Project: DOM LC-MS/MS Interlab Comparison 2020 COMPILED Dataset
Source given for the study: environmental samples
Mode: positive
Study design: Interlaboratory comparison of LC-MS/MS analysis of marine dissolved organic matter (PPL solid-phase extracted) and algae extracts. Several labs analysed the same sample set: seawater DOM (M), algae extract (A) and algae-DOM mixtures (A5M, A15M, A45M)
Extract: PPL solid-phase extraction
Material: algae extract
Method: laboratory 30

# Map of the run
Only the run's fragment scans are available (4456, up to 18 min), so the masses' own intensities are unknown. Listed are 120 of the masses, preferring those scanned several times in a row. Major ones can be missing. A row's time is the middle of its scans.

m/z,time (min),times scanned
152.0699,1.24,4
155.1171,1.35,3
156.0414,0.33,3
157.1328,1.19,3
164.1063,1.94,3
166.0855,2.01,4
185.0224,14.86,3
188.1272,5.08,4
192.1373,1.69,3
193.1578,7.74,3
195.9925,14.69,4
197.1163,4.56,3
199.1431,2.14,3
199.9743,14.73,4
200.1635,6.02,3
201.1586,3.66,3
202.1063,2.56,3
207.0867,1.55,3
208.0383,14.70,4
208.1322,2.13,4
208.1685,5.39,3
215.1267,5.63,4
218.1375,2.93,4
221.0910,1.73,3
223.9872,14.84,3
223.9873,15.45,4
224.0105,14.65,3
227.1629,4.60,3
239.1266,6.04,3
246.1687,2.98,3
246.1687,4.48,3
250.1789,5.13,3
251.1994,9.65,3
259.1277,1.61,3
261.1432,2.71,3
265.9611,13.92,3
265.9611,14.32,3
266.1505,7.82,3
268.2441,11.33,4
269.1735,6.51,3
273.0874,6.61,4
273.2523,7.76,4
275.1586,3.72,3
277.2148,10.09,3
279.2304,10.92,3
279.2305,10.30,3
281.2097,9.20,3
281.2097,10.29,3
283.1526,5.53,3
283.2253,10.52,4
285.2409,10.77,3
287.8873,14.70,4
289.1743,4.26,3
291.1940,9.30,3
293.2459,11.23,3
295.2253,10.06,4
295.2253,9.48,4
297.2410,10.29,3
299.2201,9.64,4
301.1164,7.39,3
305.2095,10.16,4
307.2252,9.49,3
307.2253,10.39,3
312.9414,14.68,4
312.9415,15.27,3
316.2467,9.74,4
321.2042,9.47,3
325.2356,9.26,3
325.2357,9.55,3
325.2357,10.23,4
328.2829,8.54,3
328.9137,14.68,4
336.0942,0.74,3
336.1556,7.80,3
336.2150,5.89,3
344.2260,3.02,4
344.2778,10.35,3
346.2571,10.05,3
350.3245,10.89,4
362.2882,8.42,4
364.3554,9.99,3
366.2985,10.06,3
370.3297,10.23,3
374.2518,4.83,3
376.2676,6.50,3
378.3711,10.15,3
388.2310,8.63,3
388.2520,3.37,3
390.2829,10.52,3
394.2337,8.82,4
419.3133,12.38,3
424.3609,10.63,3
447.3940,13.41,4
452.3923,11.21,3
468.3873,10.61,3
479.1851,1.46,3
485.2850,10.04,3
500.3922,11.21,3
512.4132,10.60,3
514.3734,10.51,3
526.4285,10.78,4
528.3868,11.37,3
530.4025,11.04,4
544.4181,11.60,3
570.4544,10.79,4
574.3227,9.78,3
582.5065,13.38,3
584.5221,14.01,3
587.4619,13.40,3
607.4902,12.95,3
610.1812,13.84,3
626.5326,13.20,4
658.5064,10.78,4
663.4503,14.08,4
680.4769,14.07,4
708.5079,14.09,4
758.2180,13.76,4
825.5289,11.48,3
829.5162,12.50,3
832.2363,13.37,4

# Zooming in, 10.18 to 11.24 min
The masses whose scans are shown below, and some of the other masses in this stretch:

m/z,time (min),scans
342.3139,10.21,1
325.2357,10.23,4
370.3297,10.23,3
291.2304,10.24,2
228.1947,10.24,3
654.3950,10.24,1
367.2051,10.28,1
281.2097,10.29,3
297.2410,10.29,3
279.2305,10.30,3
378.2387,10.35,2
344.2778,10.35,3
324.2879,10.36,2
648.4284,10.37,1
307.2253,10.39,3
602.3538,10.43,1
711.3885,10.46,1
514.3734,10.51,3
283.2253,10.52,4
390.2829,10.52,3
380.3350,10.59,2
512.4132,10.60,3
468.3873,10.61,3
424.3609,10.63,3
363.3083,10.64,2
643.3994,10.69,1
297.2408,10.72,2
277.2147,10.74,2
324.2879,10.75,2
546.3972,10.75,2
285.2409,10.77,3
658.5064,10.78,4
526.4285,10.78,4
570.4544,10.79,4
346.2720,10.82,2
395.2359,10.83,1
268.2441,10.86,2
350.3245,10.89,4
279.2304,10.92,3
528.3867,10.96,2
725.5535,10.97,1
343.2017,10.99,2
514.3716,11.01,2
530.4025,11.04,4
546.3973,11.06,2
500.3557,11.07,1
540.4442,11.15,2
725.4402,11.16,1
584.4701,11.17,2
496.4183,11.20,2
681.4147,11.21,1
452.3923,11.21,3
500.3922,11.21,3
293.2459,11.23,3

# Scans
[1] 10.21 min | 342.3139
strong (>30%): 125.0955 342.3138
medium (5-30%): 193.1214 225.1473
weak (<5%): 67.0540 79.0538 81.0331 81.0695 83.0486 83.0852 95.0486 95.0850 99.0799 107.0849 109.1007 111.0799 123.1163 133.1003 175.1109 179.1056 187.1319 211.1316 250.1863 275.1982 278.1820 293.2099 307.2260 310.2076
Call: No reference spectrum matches. No formula scored well. By mass alone: 125.0955 C8H13O+, 83.0486 C5H7O+, 81.0331 C5H5O+.

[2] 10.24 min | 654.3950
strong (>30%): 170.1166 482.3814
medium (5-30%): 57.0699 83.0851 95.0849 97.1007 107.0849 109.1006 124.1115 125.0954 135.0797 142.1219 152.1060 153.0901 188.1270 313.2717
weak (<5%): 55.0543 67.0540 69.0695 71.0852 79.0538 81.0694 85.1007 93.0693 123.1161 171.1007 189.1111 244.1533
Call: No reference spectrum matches. Ranked ion formulas (unconfirmed): C31H61NO11P+ 0.20. By mass alone: 170.1166 C9H16NO2+, 153.0901 C9H13O2+, 152.1060 C9H14NO+, 142.1219 C8H16NO+, 135.0797 C9H11O+, 125.0954 C8H13O+, 124.1115 C8H14N+, 109.1006 C8H13+, 107.0849 C8H11+, 97.1007 C7H13+, 95.0849 C7H11+, 83.0851 C6H11+, 57.0699 C4H9+.

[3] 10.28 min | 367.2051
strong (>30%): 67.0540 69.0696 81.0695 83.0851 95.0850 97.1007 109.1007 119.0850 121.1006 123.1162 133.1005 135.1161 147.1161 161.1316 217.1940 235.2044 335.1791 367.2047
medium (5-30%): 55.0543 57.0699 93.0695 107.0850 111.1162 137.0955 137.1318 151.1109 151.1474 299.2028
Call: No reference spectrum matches. No formula scored well. Precursor loses CH4O to 335.1791. By mass alone: 161.1316 C12H17+, 151.1474 C11H19+, 151.1109 C10H15O+, 147.1161 C11H15+, 137.1318 C10H17+, 137.0955 C9H13O+, 135.1161 C10H15+, 133.1005 C10H13+, 123.1162 C9H15+, 121.1006 C9H13+, 119.0850 C9H11+, 111.1162 C8H15+, 109.1007 C8H13+, 107.0850 C8H11+, 97.1007 C7H13+, 95.0850 C7H11+, 93.0695 C7H9+, 83.0851 C6H11+, 81.0695 C6H9+, 69.0696 C5H9+, 67.0540 C5H7+, 57.0699 C4H9+, 55.0543 C4H7+.

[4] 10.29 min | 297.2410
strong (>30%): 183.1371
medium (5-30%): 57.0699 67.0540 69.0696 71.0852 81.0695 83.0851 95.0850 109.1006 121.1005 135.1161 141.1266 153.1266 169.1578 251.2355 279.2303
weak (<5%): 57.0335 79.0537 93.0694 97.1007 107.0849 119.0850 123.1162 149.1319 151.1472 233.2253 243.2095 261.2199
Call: Ion formula C18H33O3+; adduct and structure open.
Annotated peaks: 279.2303 C18H31O2+; 251.2355 C17H31O+; 183.1371 C11H19O2+; 169.1578 C11H21O+; 153.1266 C10H17O+; 141.1266 C9H17O+; 135.1161 C10H15+; 123.1162 C9H15+; 121.1005 C9H13+; 109.1006 C8H13+; 97.1007 C7H13+; 95.0850 C7H11+; 93.0694 C7H9+; 83.0851 C6H11+; 81.0695 C6H9+; 71.0852 C5H11+; 69.0696 C5H9+; 67.0540 C5H7+; 57.0699 C4H9+

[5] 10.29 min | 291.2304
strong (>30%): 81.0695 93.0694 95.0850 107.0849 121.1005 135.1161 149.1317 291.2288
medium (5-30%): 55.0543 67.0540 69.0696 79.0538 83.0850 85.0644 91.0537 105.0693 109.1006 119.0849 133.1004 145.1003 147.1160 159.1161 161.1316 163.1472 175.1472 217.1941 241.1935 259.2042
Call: Ion formula C19H31O2+; adduct and structure open.
Annotated peaks: 291.2288 C19H31O2+ precursor; 259.2042 C18H27O+; 241.1935 C18H25+; 217.1941 C16H25+; 175.1472 C13H19+; 163.1472 C12H19+; 161.1316 C12H17+; 159.1161 C12H15+; 149.1317 C11H17+; 147.1160 C11H15+; 145.1003 C11H13+; 135.1161 C10H15+; 133.1004 C10H13+; 121.1005 C9H13+; 119.0849 C9H11+; 109.1006 C8H13+; 107.0849 C8H11+; 105.0693 C8H9+; 95.0850 C7H11+; 93.0694 C7H9+; 91.0537 C7H7+; 85.0644 C5H9O+; 83.0850 C6H11+; 81.0695 C6H9+; 79.0538 C6H7+; 69.0696 C5H9+; 67.0540 C5H7+; 55.0543 C4H7+

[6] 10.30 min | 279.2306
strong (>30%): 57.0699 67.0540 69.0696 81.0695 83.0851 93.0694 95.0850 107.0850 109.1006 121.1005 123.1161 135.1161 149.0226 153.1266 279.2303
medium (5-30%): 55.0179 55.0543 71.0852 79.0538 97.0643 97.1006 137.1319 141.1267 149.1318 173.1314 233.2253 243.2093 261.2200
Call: Ion formula C18H31O2+; adduct and structure open.
Annotated peaks: 279.2303 C18H31O2+ precursor; 261.2200 C18H29O+; 243.2093 C18H27+; 233.2253 C17H29+; 153.1266 C10H17O+; 149.1318 C11H17+; 141.1267 C9H17O+; 137.1319 C10H17+; 135.1161 C10H15+; 123.1161 C9H15+; 121.1005 C9H13+; 109.1006 C8H13+; 107.0850 C8H11+; 97.1006 C7H13+; 97.0643 C6H9O+; 95.0850 C7H11+; 93.0694 C7H9+; 83.0851 C6H11+; 81.0695 C6H9+; 79.0538 C6H7+; 71.0852 C5H11+; 69.0696 C5H9+; 67.0540 C5H7+; 57.0699 C4H9+; 55.0543 C4H7+; 55.0179 C3H3O+

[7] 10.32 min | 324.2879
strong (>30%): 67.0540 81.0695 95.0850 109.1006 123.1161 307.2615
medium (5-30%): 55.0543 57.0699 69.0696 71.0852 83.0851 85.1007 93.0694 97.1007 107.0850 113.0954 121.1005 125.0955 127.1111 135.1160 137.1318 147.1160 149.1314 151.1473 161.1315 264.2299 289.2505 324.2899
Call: Ion formula C20H38NO2+; adduct and structure open.
Annotated peaks: 324.2899 C20H38NO2+ precursor; 307.2615 C20H35O2+; 289.2505 C20H33O+; 264.2299 C17H30NO+; 161.1315 C12H17+; 151.1473 C11H19+; 149.1314 C11H17+; 147.1160 C11H15+; 137.1318 C10H17+; 135.1160 C10H15+; 127.1111 C8H15O+; 125.0955 C8H13O+; 123.1161 C9H15+; 121.1005 C9H13+; 113.0954 C7H13O+; 109.1006 C8H13+; 107.0850 C8H11+; 97.1007 C7H13+; 95.0850 C7H11+; 93.0694 C7H9+; 85.1007 C6H13+; 83.0851 C6H11+; 81.0695 C6H9+; 71.0852 C5H11+; 69.0696 C5H9+; 67.0540 C5H7+; 57.0699 C4H9+; 55.0543 C4H7+

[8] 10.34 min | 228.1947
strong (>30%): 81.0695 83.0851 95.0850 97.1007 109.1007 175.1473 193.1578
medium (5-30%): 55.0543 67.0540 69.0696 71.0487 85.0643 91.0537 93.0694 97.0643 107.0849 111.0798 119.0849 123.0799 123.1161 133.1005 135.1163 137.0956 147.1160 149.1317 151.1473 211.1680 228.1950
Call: Ion formula C13H26NO2+; adduct and structure open.
Annotated peaks: 228.1950 C13H26NO2+ precursor; 211.1680 C13H23O2+; 193.1578 C13H21O+; 175.1473 C13H19+; 151.1473 C11H19+; 149.1317 C11H17+; 147.1160 C11H15+; 135.1163 C10H15+; 133.1005 C10H13+; 123.1161 C9H15+; 123.0799 C8H11O+; 119.0849 C9H11+; 111.0798 C7H11O+; 109.1007 C8H13+; 107.0849 C8H11+; 97.1007 C7H13+; 97.0643 C6H9O+; 95.0850 C7H11+; 93.0694 C7H9+; 91.0537 C7H7+; 85.0643 C5H9O+; 83.0851 C6H11+; 81.0695 C6H9+; 71.0487 C4H7O+; 69.0696 C5H9+; 67.0540 C5H7+; 55.0543 C4H7+

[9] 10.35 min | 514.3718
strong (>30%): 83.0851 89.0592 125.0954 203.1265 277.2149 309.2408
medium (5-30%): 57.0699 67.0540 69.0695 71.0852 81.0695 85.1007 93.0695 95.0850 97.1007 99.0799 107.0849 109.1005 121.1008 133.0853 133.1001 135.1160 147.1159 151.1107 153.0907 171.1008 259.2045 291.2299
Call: Ion formula probably C28H52NO7+.
Annotated peaks: 309.2408 C19H33O3+; 291.2299 C19H31O2+; 277.2149 C18H29O2+; 259.2045 C18H27O+; 203.1265 C10H19O4+; 171.1008 C9H15O3+; 153.0907 C9H13O2+; 151.1107 C10H15O+; 147.1159 C11H15+; 135.1160 C10H15+; 133.1001 C10H13+; 125.0954 C8H13O+; 121.1008 C9H13+; 109.1005 C8H13+; 107.0849 C8H11+; 99.0799 C6H11O+; 97.1007 C7H13+; 95.0850 C7H11+; 93.0695 C7H9+; 85.1007 C6H13+; 83.0851 C6H11+; 81.0695 C6H9+; 71.0852 C5H11+; 69.0695 C5H9+; 67.0540 C5H7+; 57.0699 C4H9+

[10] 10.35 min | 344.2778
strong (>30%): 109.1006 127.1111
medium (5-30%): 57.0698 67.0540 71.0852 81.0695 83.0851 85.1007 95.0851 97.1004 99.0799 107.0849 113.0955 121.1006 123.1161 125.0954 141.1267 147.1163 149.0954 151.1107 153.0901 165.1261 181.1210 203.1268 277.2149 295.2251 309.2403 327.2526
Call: Ion formula C19H38NO4+; adduct and structure open.
Annotated peaks: 309.2403 C19H33O3+; 295.2251 C18H31O3+; 277.2149 C18H29O2+; 203.1268 C10H19O4+; 181.1210 C11H17O2+; 165.1261 C11H17O+; 153.0901 C9H13O2+; 151.1107 C10H15O+; 149.0954 C10H13O+; 147.1163 C11H15+; 141.1267 C9H17O+; 127.1111 C8H15O+; 125.0954 C8H13O+; 123.1161 C9H15+; 121.1006 C9H13+; 113.0955 C7H13O+; 109.1006 C8H13+; 107.0849 C8H11+; 99.0799 C6H11O+; 97.1004 C7H13+; 95.0851 C7H11+; 85.1007 C6H13+; 83.0851 C6H11+; 81.0695 C6H9+; 71.0852 C5H11+; 67.0540 C5H7+; 57.0698 C4H9+

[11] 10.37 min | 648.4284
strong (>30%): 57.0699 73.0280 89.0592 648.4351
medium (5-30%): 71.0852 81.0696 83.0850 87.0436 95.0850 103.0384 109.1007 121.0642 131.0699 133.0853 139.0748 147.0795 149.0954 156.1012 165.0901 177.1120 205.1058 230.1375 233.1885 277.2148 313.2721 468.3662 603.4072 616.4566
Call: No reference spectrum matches. Ranked ion formulas (unconfirmed): C33H62NO11+ 0.79. Under C33H62NO11+: assigned ions: 603.4072 C32H59O10+, 468.3662 C27H50NO5+, 313.2721 C19H37O3+, 277.2148 C18H29O2+, 233.1885 C16H25O+, 230.1375 C11H20NO4+, 205.1058 C9H17O5+, 177.1120 C8H17O4+, 165.0901 C10H13O2+, 156.1012 C8H14NO2+, 149.0954 C10H13O+, 147.0795 C10H11O+, 139.0748 C8H11O2+, 133.0853 C6H13O3+, 131.0699 C6H11O3+, 121.0642 C8H9O+, 109.1007 C8H13+, 103.0384 C4H7O3+, 95.0850 C7H11+, 89.0592 C4H9O2+, 87.0436 C4H7O2+, 83.0850 C6H11+, 81.0696 C6H9+, 73.0280 C3H5O2+, 71.0852 C5H11+, 57.0699 C4H9+. Precursor loses C6H12O6 to 468.3662.

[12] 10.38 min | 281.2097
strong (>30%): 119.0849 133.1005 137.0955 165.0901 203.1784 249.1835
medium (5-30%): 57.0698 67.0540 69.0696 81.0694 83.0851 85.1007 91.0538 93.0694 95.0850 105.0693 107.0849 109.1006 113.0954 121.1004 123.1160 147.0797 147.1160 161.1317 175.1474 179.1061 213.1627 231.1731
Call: Ion formula C17H29O3+; adduct and structure open.
Annotated peaks: 249.1835 C16H25O2+; 231.1731 C16H23O+; 213.1627 C16H21+; 203.1784 C15H23+; 179.1061 C11H15O2+; 175.1474 C13H19+; 165.0901 C10H13O2+; 161.1317 C12H17+; 147.1160 C11H15+; 147.0797 C10H11O+; 137.0955 C9H13O+; 133.1005 C10H13+; 123.1160 C9H15+; 121.1004 C9H13+; 119.0849 C9H11+; 113.0954 C7H13O+; 109.1006 C8H13+; 107.0849 C8H11+; 105.0693 C8H9+; 95.0850 C7H11+; 93.0694 C7H9+; 91.0538 C7H7+; 85.1007 C6H13+; 83.0851 C6H11+; 81.0694 C6H9+; 69.0696 C5H9+; 67.0540 C5H7+; 57.0698 C4H9+

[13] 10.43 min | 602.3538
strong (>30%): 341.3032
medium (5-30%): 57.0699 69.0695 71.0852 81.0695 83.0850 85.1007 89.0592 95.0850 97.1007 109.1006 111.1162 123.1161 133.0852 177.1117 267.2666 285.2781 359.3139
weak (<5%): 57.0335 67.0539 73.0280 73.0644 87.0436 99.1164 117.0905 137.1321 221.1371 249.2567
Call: A weak lead: SQMG 18:0, C27H52O11S, [M+NH4]+.
Annotated peaks: 359.3139 C21H43O4+; 341.3032 C21H41O3+; 285.2781 C18H37O2+; 267.2666 C18H35O+; 177.1117 C8H17O4+; 137.1321 C10H17+; 133.0852 C6H13O3+; 123.1161 C9H15+; 111.1162 C8H15+; 109.1006 C8H13+; 97.1007 C7H13+; 95.0850 C7H11+; 89.0592 C4H9O2+; 87.0436 C4H7O2+; 85.1007 C6H13+; 83.0850 C6H11+; 81.0695 C6H9+; 71.0852 C5H11+; 69.0695 C5H9+; 67.0539 C5H7+; 57.0699 C4H9+

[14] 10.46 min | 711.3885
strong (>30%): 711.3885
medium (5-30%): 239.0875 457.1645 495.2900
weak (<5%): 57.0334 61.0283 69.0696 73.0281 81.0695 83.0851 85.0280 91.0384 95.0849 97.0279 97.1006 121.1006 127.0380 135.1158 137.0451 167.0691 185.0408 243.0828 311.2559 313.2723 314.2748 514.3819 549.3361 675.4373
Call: Ion C35H60NaO13+, likely [M+Na]+ of C35H60O13; structure open. This scan alone may not settle the call.
Annotated peaks: 711.3885 C35H60NaO13+ precursor; 549.3361 C29H50NaO8+; 495.2900 C25H44NaO8+; 457.1645 C19H30NaO11+; 313.2723 C19H37O3+; 311.2559 C19H35O3+; 243.0828 C9H16NaO6+; 239.0875 C10H16NaO5+; 135.1158 C10H15+; 127.0380 C6H7O3+; 121.1006 C9H13+; 97.1006 C7H13+; 97.0279 C5H5O2+; 95.0849 C7H11+; 91.0384 C3H7O3+; 85.0280 C4H5O2+; 83.0851 C6H11+; 81.0695 C6H9+; 73.0281 C3H5O2+; 69.0696 C5H9+; 61.0283 C2H5O2+; 57.0334 C3H5O+

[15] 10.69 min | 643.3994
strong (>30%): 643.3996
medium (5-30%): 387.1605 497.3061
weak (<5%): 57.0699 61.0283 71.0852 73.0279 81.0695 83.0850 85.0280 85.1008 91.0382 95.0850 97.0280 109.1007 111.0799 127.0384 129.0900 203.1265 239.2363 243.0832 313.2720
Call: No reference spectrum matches. Ranked ion formulas (unconfirmed): C32H60NaO11+ 0.09. By mass alone: 127.0384 C6H7O3+, 111.0799 C7H11O+, 97.0280 C5H5O2+, 95.0850 C7H11+, 91.0382 C3H7O3+, 85.0280 C4H5O2+, 83.0850 C6H11+, 81.0695 C6H9+, 73.0279 C3H5O2+, 71.0852 C5H11+, 61.0283 C2H5O2+, 57.0699 C4H9+.

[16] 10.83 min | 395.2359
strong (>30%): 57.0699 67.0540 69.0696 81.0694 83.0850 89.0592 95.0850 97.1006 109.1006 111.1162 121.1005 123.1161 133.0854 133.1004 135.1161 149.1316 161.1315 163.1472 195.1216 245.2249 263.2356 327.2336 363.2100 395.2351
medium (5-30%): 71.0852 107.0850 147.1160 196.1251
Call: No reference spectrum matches. Ranked ion formulas (unconfirmed): C19H40O4PS+ 0.18. Precursor loses CH4O to 363.2100. By mass alone: 163.1472 C12H19+, 161.1315 C12H17+, 149.1316 C11H17+, 147.1160 C11H15+, 135.1161 C10H15+, 133.1004 C10H13+, 133.0854 C6H13O3+, 123.1161 C9H15+, 121.1005 C9H13+, 111.1162 C8H15+, 109.1006 C8H13+, 107.0850 C8H11+, 97.1006 C7H13+, 95.0850 C7H11+, 89.0592 C4H9O2+, 83.0850 C6H11+, 81.0694 C6H9+, 71.0852 C5H11+, 69.0696 C5H9+, 67.0540 C5H7+, 57.0699 C4H9+.

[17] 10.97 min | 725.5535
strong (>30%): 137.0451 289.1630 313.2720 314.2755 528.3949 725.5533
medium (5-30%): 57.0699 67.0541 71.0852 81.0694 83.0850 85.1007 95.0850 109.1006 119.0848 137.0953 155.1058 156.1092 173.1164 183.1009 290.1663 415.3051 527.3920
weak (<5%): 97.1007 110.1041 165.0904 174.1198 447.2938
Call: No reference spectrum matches. No formula scored well. By mass alone: 173.1164 C9H17O3+, 155.1058 C9H15O2+, 137.0953 C9H13O+, 137.0451 C5H5N4O+, 119.0848 C9H11+, 109.1006 C8H13+, 95.0850 C7H11+, 85.1007 C6H13+, 83.0850 C6H11+, 81.0694 C6H9+, 71.0852 C5H11+, 67.0541 C5H7+, 57.0699 C4H9+.

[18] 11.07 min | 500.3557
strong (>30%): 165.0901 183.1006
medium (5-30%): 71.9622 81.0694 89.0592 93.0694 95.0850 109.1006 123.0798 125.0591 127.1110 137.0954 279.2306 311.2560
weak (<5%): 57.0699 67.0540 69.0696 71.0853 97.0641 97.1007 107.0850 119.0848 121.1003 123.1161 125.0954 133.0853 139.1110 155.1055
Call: Ion C27H50NO7+, likely [M+NH4]+ of C27H46O7; structure open.
Annotated peaks: 311.2560 C19H35O3+; 279.2306 C18H31O2+; 183.1006 C10H15O3+; 165.0901 C10H13O2+; 155.1055 C9H15O2+; 137.0954 C9H13O+; 127.1110 C8H15O+; 125.0591 C7H9O2+; 123.0798 C8H11O+; 109.1006 C8H13+; 95.0850 C7H11+; 93.0694 C7H9+; 81.0694 C6H9+

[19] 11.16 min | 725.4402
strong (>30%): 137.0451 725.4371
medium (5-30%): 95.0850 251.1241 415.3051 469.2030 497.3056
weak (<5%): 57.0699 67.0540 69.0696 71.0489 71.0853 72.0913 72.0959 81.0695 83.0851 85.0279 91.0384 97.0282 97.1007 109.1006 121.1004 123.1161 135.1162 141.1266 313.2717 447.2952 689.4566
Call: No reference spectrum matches. No formula scored well. By mass alone: 137.0451 C5H5N4O+, 95.0850 C7H11+.

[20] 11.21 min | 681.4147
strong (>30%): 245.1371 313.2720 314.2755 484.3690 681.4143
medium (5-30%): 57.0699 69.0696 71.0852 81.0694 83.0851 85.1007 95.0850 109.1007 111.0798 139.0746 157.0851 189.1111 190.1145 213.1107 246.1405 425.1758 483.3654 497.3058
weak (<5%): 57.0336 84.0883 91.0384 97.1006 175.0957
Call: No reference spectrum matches. No formula scored well. By mass alone: 157.0851 C8H13O3+, 139.0746 C8H11O2+, 111.0798 C7H11O+, 109.1007 C8H13+, 95.0850 C7H11+, 85.1007 C6H13+, 83.0851 C6H11+, 81.0694 C6H9+, 71.0852 C5H11+, 69.0696 C5H9+, 57.0699 C4H9+.

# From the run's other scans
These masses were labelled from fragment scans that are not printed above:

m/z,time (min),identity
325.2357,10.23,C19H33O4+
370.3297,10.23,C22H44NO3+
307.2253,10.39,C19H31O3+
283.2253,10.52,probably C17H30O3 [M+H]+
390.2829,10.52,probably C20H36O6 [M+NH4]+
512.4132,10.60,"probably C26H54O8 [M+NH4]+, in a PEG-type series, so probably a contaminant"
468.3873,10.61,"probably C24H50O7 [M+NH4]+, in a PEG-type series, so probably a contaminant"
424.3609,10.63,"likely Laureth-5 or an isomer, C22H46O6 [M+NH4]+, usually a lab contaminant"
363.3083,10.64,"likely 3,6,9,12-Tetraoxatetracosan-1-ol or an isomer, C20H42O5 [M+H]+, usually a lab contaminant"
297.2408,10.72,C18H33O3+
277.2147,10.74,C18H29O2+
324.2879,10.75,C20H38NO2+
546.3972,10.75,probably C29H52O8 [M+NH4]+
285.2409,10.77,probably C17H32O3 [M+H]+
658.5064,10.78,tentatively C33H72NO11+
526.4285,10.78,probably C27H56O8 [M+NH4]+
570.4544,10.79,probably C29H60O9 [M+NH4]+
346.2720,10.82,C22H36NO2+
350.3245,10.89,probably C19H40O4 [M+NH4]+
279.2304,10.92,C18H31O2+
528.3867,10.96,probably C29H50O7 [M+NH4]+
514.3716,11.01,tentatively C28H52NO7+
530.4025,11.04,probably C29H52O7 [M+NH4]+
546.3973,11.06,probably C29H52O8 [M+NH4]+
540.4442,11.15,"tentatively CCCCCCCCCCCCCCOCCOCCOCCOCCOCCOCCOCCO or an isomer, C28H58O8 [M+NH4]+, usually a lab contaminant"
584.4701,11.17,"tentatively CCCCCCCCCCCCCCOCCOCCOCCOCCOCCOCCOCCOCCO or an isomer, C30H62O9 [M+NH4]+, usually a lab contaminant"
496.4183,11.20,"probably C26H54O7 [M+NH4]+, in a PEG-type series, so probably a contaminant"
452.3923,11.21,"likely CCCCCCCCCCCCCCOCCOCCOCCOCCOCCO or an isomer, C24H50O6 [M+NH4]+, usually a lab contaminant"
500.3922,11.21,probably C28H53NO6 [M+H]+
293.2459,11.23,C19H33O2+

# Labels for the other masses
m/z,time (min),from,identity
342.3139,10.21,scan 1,unknown
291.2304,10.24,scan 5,C19H31O2+
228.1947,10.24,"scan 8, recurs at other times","C13H26NO2+ (perhaps background, or a peak's tail)"
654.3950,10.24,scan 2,unknown
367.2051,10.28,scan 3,unknown
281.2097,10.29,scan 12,C17H29O3+
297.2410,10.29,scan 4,C18H33O3+
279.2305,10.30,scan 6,C18H31O2+
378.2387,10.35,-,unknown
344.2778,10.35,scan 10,C19H38NO4+
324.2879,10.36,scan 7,C20H38NO2+
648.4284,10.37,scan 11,unknown
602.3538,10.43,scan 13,"tentatively SQMG 18:0, C27H52O11S [M+NH4]+"
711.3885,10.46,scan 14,probably C35H60O13 [M+Na]+
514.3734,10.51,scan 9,tentatively C28H52NO7+
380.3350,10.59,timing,"probably [M+NH4]+ of the molecule that gives 363.3083 (likely 3,6,9,12-Tetraoxatetracosan-1-ol or an isomer), usually a lab contaminant"
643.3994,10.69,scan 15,unknown
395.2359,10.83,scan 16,unknown
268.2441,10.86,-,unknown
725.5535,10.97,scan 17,unknown
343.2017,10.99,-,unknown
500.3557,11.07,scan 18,probably C27H46O7 [M+NH4]+
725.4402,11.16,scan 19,unknown
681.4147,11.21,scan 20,unknown

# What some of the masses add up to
- At 10.64 min, 2 masses probably come from one molecule, likely 3,6,9,12-Tetraoxatetracosan-1-ol or an isomer (C20H42O5), usually a lab contaminant: 363.3083 [M+H]+ and 380.3350 [M+NH4]+.